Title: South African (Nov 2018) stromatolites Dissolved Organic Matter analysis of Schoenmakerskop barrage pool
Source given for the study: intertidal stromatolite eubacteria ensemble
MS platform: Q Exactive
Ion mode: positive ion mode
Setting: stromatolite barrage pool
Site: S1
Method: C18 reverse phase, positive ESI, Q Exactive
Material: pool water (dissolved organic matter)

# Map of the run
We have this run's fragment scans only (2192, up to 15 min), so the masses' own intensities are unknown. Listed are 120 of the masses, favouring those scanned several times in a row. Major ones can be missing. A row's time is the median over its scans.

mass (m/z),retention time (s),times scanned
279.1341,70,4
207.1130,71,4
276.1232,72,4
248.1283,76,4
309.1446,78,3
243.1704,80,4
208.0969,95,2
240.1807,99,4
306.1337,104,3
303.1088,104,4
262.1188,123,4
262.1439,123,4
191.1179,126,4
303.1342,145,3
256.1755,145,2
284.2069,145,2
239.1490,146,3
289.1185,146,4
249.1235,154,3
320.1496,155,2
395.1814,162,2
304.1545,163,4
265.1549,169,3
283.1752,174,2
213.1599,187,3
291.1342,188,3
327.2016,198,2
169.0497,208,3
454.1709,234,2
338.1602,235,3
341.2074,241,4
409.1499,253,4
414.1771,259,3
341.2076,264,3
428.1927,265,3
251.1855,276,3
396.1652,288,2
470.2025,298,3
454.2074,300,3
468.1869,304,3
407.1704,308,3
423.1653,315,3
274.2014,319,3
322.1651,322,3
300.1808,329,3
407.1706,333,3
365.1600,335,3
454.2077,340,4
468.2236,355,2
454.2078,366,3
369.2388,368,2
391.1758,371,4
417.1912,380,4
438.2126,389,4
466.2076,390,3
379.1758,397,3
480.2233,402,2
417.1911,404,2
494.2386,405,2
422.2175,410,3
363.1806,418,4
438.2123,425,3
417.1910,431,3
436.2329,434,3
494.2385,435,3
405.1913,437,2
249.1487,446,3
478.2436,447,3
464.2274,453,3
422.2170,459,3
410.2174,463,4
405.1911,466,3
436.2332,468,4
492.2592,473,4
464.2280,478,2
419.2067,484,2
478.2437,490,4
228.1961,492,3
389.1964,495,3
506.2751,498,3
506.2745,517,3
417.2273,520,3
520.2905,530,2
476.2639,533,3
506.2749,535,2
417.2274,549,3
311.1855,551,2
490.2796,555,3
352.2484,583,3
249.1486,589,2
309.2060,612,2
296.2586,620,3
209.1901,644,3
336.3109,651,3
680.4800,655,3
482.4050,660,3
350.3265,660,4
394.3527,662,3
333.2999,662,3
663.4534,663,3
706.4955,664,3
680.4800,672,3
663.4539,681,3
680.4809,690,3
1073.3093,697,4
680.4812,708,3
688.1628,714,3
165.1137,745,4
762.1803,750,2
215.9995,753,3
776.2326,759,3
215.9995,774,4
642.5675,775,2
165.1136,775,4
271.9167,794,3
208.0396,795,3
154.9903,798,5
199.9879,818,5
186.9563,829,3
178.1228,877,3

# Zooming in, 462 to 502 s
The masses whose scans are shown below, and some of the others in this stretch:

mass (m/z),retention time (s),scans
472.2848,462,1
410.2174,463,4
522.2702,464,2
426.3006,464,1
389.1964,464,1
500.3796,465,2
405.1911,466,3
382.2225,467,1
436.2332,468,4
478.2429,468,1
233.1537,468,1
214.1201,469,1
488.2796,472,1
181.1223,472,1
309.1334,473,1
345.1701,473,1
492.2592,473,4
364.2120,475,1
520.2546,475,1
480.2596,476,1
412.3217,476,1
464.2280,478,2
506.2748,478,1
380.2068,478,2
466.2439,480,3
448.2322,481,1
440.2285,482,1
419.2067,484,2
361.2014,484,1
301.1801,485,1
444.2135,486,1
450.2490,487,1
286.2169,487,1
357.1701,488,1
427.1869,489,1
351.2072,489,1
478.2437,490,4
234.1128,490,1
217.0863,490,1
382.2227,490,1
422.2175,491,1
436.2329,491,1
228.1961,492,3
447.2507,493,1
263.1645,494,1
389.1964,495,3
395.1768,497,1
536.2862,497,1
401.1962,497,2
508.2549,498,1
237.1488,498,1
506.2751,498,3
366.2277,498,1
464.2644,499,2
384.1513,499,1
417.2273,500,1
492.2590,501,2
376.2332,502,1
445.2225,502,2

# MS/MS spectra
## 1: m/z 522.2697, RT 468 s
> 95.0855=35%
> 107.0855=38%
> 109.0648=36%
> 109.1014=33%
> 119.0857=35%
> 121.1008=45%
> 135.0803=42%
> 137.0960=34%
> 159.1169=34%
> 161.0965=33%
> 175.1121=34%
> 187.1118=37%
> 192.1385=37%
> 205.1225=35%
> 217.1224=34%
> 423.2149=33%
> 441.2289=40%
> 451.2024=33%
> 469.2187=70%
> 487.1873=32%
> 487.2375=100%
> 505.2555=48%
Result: Fragment formulas: 135.0803 C9H11O+, 121.1008 C9H13+. Composition C27H40NO9+; not identified further. Confidence 0.98.

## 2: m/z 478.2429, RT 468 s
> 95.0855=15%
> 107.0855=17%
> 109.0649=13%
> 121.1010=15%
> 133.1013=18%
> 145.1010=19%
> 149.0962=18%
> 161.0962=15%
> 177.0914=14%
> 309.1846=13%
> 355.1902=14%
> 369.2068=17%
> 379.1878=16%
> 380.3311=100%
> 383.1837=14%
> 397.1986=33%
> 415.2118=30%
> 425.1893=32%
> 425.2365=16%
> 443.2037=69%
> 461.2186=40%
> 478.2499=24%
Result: Likely formula C25H32O8 ([M+NH4]+, ion C25H36NO8+). Confidence 0.94.

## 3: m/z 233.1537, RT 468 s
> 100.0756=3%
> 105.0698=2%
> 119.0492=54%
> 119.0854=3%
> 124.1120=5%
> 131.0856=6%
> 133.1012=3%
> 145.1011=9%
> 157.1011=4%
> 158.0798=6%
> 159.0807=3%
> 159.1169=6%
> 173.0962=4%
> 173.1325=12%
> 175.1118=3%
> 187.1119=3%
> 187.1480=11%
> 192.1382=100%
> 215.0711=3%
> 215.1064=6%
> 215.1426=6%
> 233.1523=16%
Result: Composition C15H21O2+; not identified further. Some main peaks are unassigned, so the spectrum may be mixed.

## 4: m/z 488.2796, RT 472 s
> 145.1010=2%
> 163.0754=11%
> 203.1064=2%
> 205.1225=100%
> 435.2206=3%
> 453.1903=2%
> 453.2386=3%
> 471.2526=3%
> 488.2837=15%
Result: Tentative composition C31H38NO4+. Confidence 0.75.

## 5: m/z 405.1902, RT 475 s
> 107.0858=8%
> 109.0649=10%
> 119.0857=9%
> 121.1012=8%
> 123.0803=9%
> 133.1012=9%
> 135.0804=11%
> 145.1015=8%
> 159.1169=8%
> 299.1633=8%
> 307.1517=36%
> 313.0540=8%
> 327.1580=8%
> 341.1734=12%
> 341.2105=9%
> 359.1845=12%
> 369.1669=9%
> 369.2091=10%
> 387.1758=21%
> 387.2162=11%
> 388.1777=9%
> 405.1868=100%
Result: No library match. Formula: undetermined. Losses from the precursor: CH2O2 to 359.1845, CH2O2 + H2O to 341.1734. By mass alone: 135.0804 C9H11O+, 133.1012 C10H13+, 123.0803 C8H11O+, 119.0857 C9H11+, 109.0649 C7H9O+.

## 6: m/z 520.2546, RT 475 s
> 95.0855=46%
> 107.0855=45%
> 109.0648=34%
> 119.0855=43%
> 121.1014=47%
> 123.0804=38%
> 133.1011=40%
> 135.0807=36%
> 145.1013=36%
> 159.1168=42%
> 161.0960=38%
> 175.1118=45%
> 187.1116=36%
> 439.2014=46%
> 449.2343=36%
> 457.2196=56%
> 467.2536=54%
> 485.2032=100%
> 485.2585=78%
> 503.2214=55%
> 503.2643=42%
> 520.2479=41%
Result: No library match. Formula: undetermined. By mass alone: 159.1168 C12H15+, 121.1014 C9H13+, 119.0855 C9H11+, 107.0855 C8H11+, 95.0855 C7H11+.

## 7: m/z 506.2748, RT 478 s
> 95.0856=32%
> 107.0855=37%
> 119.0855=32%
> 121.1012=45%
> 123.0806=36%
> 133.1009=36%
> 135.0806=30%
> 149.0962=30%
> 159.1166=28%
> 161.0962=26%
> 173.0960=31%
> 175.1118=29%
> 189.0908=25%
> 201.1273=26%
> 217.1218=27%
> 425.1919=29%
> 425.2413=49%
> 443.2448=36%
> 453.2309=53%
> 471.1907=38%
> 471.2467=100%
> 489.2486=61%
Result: Tentative composition C27H40NO8+. Confidence 0.59.

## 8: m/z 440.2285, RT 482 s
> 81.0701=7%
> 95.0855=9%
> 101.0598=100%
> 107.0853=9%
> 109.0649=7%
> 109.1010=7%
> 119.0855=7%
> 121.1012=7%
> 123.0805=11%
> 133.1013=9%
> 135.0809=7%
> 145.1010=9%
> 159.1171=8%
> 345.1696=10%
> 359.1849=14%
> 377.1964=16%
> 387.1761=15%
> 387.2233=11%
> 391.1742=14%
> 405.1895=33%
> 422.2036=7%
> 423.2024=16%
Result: Tentative composition C22H34NO8+. This ion alone may not settle the call. Confidence 0.86.

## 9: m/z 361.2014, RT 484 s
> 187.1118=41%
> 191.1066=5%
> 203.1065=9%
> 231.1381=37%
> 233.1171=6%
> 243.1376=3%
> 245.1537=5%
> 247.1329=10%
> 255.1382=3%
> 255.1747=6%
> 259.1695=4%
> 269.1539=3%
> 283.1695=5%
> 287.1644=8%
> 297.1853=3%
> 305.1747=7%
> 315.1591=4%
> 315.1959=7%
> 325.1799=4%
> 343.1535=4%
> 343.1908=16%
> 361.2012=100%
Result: Peaks explained: 343.1908 C21H27O4+, 247.1329 C15H19O3+, 231.1381 C15H19O2+, 187.1118 C13H15O+. Composition C21H29O5+; not identified further. Confidence 0.99.

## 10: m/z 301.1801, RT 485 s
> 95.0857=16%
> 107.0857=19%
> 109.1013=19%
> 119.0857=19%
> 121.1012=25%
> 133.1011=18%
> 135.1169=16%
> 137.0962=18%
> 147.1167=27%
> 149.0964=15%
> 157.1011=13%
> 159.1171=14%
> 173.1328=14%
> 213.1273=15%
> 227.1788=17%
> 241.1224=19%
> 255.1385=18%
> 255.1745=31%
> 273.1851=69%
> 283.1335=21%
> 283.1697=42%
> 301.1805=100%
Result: Composition C19H25O3+; not identified further. Confidence 0.99.

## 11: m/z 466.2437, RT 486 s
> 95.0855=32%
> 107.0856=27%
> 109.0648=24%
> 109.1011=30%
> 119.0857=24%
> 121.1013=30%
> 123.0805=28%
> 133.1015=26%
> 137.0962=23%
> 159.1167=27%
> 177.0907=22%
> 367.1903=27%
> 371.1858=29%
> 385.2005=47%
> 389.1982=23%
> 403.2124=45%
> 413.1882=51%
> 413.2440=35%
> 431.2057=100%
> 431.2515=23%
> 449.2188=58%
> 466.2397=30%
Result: Fragment formulas: 431.2057 C24H31O7+, 403.2124 C23H31O6+, 385.2005 C23H29O5+, 95.0855 C7H11+. Likely formula C24H32O8 ([M+NH4]+, ion C24H36NO8+). Confidence 0.96.

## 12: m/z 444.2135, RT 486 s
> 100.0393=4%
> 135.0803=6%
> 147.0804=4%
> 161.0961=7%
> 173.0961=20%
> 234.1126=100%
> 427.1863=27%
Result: Composition C23H30N3O6+; not identified further. Confidence 1.00.

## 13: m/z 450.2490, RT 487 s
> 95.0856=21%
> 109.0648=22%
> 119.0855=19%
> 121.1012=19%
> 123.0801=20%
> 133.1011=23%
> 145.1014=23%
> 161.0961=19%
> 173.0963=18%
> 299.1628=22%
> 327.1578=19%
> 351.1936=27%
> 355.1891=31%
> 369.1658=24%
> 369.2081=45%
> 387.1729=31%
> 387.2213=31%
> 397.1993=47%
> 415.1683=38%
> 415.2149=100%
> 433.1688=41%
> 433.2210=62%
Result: Likely formula C24H32O7 ([M+NH4]+, ion C24H36NO7+).

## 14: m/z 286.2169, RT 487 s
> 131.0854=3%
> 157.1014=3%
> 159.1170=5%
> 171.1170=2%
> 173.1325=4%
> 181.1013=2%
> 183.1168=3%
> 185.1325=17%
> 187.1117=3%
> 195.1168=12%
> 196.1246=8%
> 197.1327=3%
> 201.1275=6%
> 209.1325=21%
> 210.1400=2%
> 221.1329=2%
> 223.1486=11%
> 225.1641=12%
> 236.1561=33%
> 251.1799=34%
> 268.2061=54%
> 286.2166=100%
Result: Assigned product ions: 268.2061 C19H26N+, 251.1799 C19H23+, 209.1325 C16H17+. Composition C19H28NO+; not identified further. Confidence 0.91.
Candidates for C19H27NO [M+H]+, with the chance of each: CC12C=CC(O)CC1=CC=C1C2CCC2(C)C(N)CCC12, p=17%; CC12C=CC(N)CC1=CC=C1C2CCC2(C)C(O)CCC12, p=6%; something else, p=77%

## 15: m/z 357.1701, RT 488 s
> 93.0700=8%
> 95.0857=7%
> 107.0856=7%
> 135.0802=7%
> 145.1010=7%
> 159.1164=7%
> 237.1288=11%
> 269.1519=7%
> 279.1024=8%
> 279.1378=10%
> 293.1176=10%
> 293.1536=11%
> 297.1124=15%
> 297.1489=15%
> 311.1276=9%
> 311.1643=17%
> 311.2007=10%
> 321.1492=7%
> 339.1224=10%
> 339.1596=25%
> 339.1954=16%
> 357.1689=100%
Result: Composition C21H25O5+; not identified further. Confidence 0.99.

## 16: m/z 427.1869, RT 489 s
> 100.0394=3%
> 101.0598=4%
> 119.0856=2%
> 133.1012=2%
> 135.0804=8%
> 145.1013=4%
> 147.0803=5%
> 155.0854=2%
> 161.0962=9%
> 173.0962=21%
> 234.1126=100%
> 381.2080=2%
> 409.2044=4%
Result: [M+H]+ of C23H26N2O6; best candidate, uncertain: CC(C)(c1ccc(OCC2CNC(=O)O2)cc1)c1ccc(OCC2CNC(=O)O2)cc1. Confidence 0.54.
Candidates for C23H26N2O6 [M+H]+, with the chance of each: CC(C)(c1ccc(OCC2CNC(=O)O2)cc1)c1ccc(OCC2CNC(=O)O2)cc1, p=54%; something else, p=46%

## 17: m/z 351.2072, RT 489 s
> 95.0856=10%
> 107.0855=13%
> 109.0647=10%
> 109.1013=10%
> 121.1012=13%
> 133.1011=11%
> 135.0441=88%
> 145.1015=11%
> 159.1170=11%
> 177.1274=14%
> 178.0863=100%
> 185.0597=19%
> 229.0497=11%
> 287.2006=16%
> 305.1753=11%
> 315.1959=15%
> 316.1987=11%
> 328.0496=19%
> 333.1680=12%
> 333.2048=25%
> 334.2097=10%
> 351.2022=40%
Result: Assigned ions: 185.0597 C12H9O2+, 178.0863 C10H12NO2+, 135.0441 C8H7O2+. Tentative composition C22H27N2O2+. Confidence 0.65.

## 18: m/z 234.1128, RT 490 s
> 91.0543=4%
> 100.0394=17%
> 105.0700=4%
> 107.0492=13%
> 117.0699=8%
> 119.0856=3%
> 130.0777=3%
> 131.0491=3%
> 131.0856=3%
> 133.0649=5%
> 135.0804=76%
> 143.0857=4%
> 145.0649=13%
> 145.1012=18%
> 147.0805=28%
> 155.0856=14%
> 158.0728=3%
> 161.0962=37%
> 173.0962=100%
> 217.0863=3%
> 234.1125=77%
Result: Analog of Metaxalone (Cc1cc(C)cc(OCC2CNC(=O)O2)c1); mass difference +12.0000, +C. That gives C13H15NO3 ([M+H]+). The scaffold is a hypothesis.

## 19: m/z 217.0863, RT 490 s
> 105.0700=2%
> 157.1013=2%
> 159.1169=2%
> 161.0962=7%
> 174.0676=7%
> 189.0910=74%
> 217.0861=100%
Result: Appears at about the same time as scan 18, and together they fit one molecule, C13H15NO3, as [M+H]+ there and [M+H-NH3]+ here. The ion is then C13H13O3+.

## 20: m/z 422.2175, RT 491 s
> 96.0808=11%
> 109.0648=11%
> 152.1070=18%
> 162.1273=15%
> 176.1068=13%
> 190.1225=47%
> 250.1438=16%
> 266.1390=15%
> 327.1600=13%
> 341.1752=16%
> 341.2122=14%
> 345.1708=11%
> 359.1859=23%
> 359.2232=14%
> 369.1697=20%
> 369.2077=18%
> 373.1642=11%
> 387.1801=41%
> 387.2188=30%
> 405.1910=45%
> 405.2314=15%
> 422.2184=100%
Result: Composition C22H32NO7+; not identified further. Confidence 0.94.

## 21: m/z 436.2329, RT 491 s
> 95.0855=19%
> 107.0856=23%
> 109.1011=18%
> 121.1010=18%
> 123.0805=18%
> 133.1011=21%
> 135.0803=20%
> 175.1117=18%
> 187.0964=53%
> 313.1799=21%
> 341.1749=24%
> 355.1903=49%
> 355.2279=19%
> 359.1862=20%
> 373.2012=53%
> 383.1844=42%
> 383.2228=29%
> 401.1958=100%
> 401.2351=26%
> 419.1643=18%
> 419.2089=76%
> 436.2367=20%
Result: Fragment formulas: 401.1958 C23H29O6+, 373.2012 C22H29O5+, 187.0964 C9H15O4+. Likely formula C23H30O7 ([M+NH4]+, ion C23H34NO7+). Confidence 0.92.

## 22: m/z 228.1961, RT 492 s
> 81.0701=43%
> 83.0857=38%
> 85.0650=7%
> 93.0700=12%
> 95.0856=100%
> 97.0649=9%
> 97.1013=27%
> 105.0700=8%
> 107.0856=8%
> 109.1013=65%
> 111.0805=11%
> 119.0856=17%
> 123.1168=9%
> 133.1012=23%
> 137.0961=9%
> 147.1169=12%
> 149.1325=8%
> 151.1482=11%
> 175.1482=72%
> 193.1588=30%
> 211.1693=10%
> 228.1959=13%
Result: Assigned ions: 175.1482 C13H19+, 109.1013 C8H13+, 95.0856 C7H11+, 81.0701 C6H9+. Composition C13H26NO2+; not identified further. Confidence 1.00.

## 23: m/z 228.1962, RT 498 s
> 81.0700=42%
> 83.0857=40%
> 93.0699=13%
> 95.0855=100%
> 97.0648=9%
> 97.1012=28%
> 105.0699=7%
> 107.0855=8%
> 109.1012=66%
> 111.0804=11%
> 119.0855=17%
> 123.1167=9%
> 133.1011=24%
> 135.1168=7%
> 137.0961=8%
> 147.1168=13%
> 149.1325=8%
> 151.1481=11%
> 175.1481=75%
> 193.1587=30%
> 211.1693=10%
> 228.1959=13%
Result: Composition C13H26NO2+; not identified further. Confidence 1.00.

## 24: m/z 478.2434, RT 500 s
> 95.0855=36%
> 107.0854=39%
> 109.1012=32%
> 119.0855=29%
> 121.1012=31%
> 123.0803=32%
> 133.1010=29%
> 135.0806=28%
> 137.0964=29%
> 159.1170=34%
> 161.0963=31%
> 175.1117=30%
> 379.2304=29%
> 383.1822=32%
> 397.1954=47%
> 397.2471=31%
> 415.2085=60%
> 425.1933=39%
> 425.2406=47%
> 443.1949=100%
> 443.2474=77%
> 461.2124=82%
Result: Composition C25H36NO8+; not identified further. Confidence 0.97.

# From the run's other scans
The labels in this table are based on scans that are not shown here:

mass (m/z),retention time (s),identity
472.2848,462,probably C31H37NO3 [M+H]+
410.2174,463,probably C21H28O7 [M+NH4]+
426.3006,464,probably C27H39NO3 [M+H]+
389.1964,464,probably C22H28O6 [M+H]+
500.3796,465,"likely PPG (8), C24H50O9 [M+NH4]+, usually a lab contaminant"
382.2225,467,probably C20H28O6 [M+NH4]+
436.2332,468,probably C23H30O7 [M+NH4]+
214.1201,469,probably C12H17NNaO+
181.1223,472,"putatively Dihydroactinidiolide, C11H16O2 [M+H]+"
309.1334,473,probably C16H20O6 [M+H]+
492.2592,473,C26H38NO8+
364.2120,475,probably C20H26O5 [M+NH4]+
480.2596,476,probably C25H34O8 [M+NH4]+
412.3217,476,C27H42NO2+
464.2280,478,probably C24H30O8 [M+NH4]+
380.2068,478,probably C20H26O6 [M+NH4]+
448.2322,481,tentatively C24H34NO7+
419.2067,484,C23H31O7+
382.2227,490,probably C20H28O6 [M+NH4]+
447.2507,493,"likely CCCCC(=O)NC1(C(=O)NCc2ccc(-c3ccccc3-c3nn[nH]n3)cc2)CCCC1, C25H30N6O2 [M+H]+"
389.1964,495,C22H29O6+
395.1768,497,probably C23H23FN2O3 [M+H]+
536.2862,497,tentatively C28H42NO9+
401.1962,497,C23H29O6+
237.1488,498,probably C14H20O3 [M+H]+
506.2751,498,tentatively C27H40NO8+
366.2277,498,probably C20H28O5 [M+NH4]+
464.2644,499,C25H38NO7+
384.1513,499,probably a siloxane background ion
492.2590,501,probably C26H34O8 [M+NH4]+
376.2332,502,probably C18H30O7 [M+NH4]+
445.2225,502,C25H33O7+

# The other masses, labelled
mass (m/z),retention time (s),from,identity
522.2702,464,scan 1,C27H40NO9+
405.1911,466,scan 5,unassigned
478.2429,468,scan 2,probably C25H32O8 [M+NH4]+
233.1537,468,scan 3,probably C15H21O2+ (the spectrum may be mixed)
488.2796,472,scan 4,tentatively C31H38NO4+
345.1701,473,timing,probably [M+H-H2O]+ of the molecule that gives 380.2068 (C20H26O6)
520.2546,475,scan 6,unassigned
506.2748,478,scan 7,tentatively C27H40NO8+
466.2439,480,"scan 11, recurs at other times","probably C24H32O8 [M+NH4]+ (perhaps background, or a peak's tail)"
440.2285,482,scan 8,tentatively C22H34NO8+
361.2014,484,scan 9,C21H29O5+
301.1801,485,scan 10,C19H25O3+
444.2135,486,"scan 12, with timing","probably [M+NH4]+ of the molecule that gives 427.1869 (C23H26N2O6), usually a lab contaminant"
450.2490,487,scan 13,probably C24H32O7 [M+NH4]+
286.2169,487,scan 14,C19H28NO+
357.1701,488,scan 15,C21H25O5+
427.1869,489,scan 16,"tentatively CC(C)(c1ccc(OCC2CNC(=O)O2)cc1)c1ccc(OCC2CNC(=O)O2)cc1, C23H26N2O6 [M+H]+, usually a lab contaminant"
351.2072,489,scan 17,tentatively C22H27N2O2+
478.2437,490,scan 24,C25H36NO8+
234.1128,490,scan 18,probably C13H15NO3 [M+H]+
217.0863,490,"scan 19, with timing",probably [M+H-NH3]+ of the molecule that gives 234.1128 (C13H15NO3)
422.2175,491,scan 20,C22H32NO7+
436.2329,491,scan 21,probably C23H30O7 [M+NH4]+
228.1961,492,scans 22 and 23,C13H26NO2+
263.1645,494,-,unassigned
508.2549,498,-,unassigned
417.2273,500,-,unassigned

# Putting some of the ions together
- At 478 s, 2 masses probably come from one molecule, C20H26O6: 380.2068 [M+NH4]+ and 345.1701 [M+H-H2O]+.
- At 489 s, 2 masses probably come from one molecule, tentatively CC(C)(c1ccc(OCC2CNC(=O)O2)cc1)c1ccc(OCC2CNC(=O)O2)cc1 (C23H26N2O6), usually a lab contaminant: 427.1869 [M+H]+ and 444.2135 [M+NH4]+.
- At 490 s, 2 masses probably come from one molecule, C13H15NO3: 234.1128 [M+H]+ and 217.0863 [M+H-NH3]+.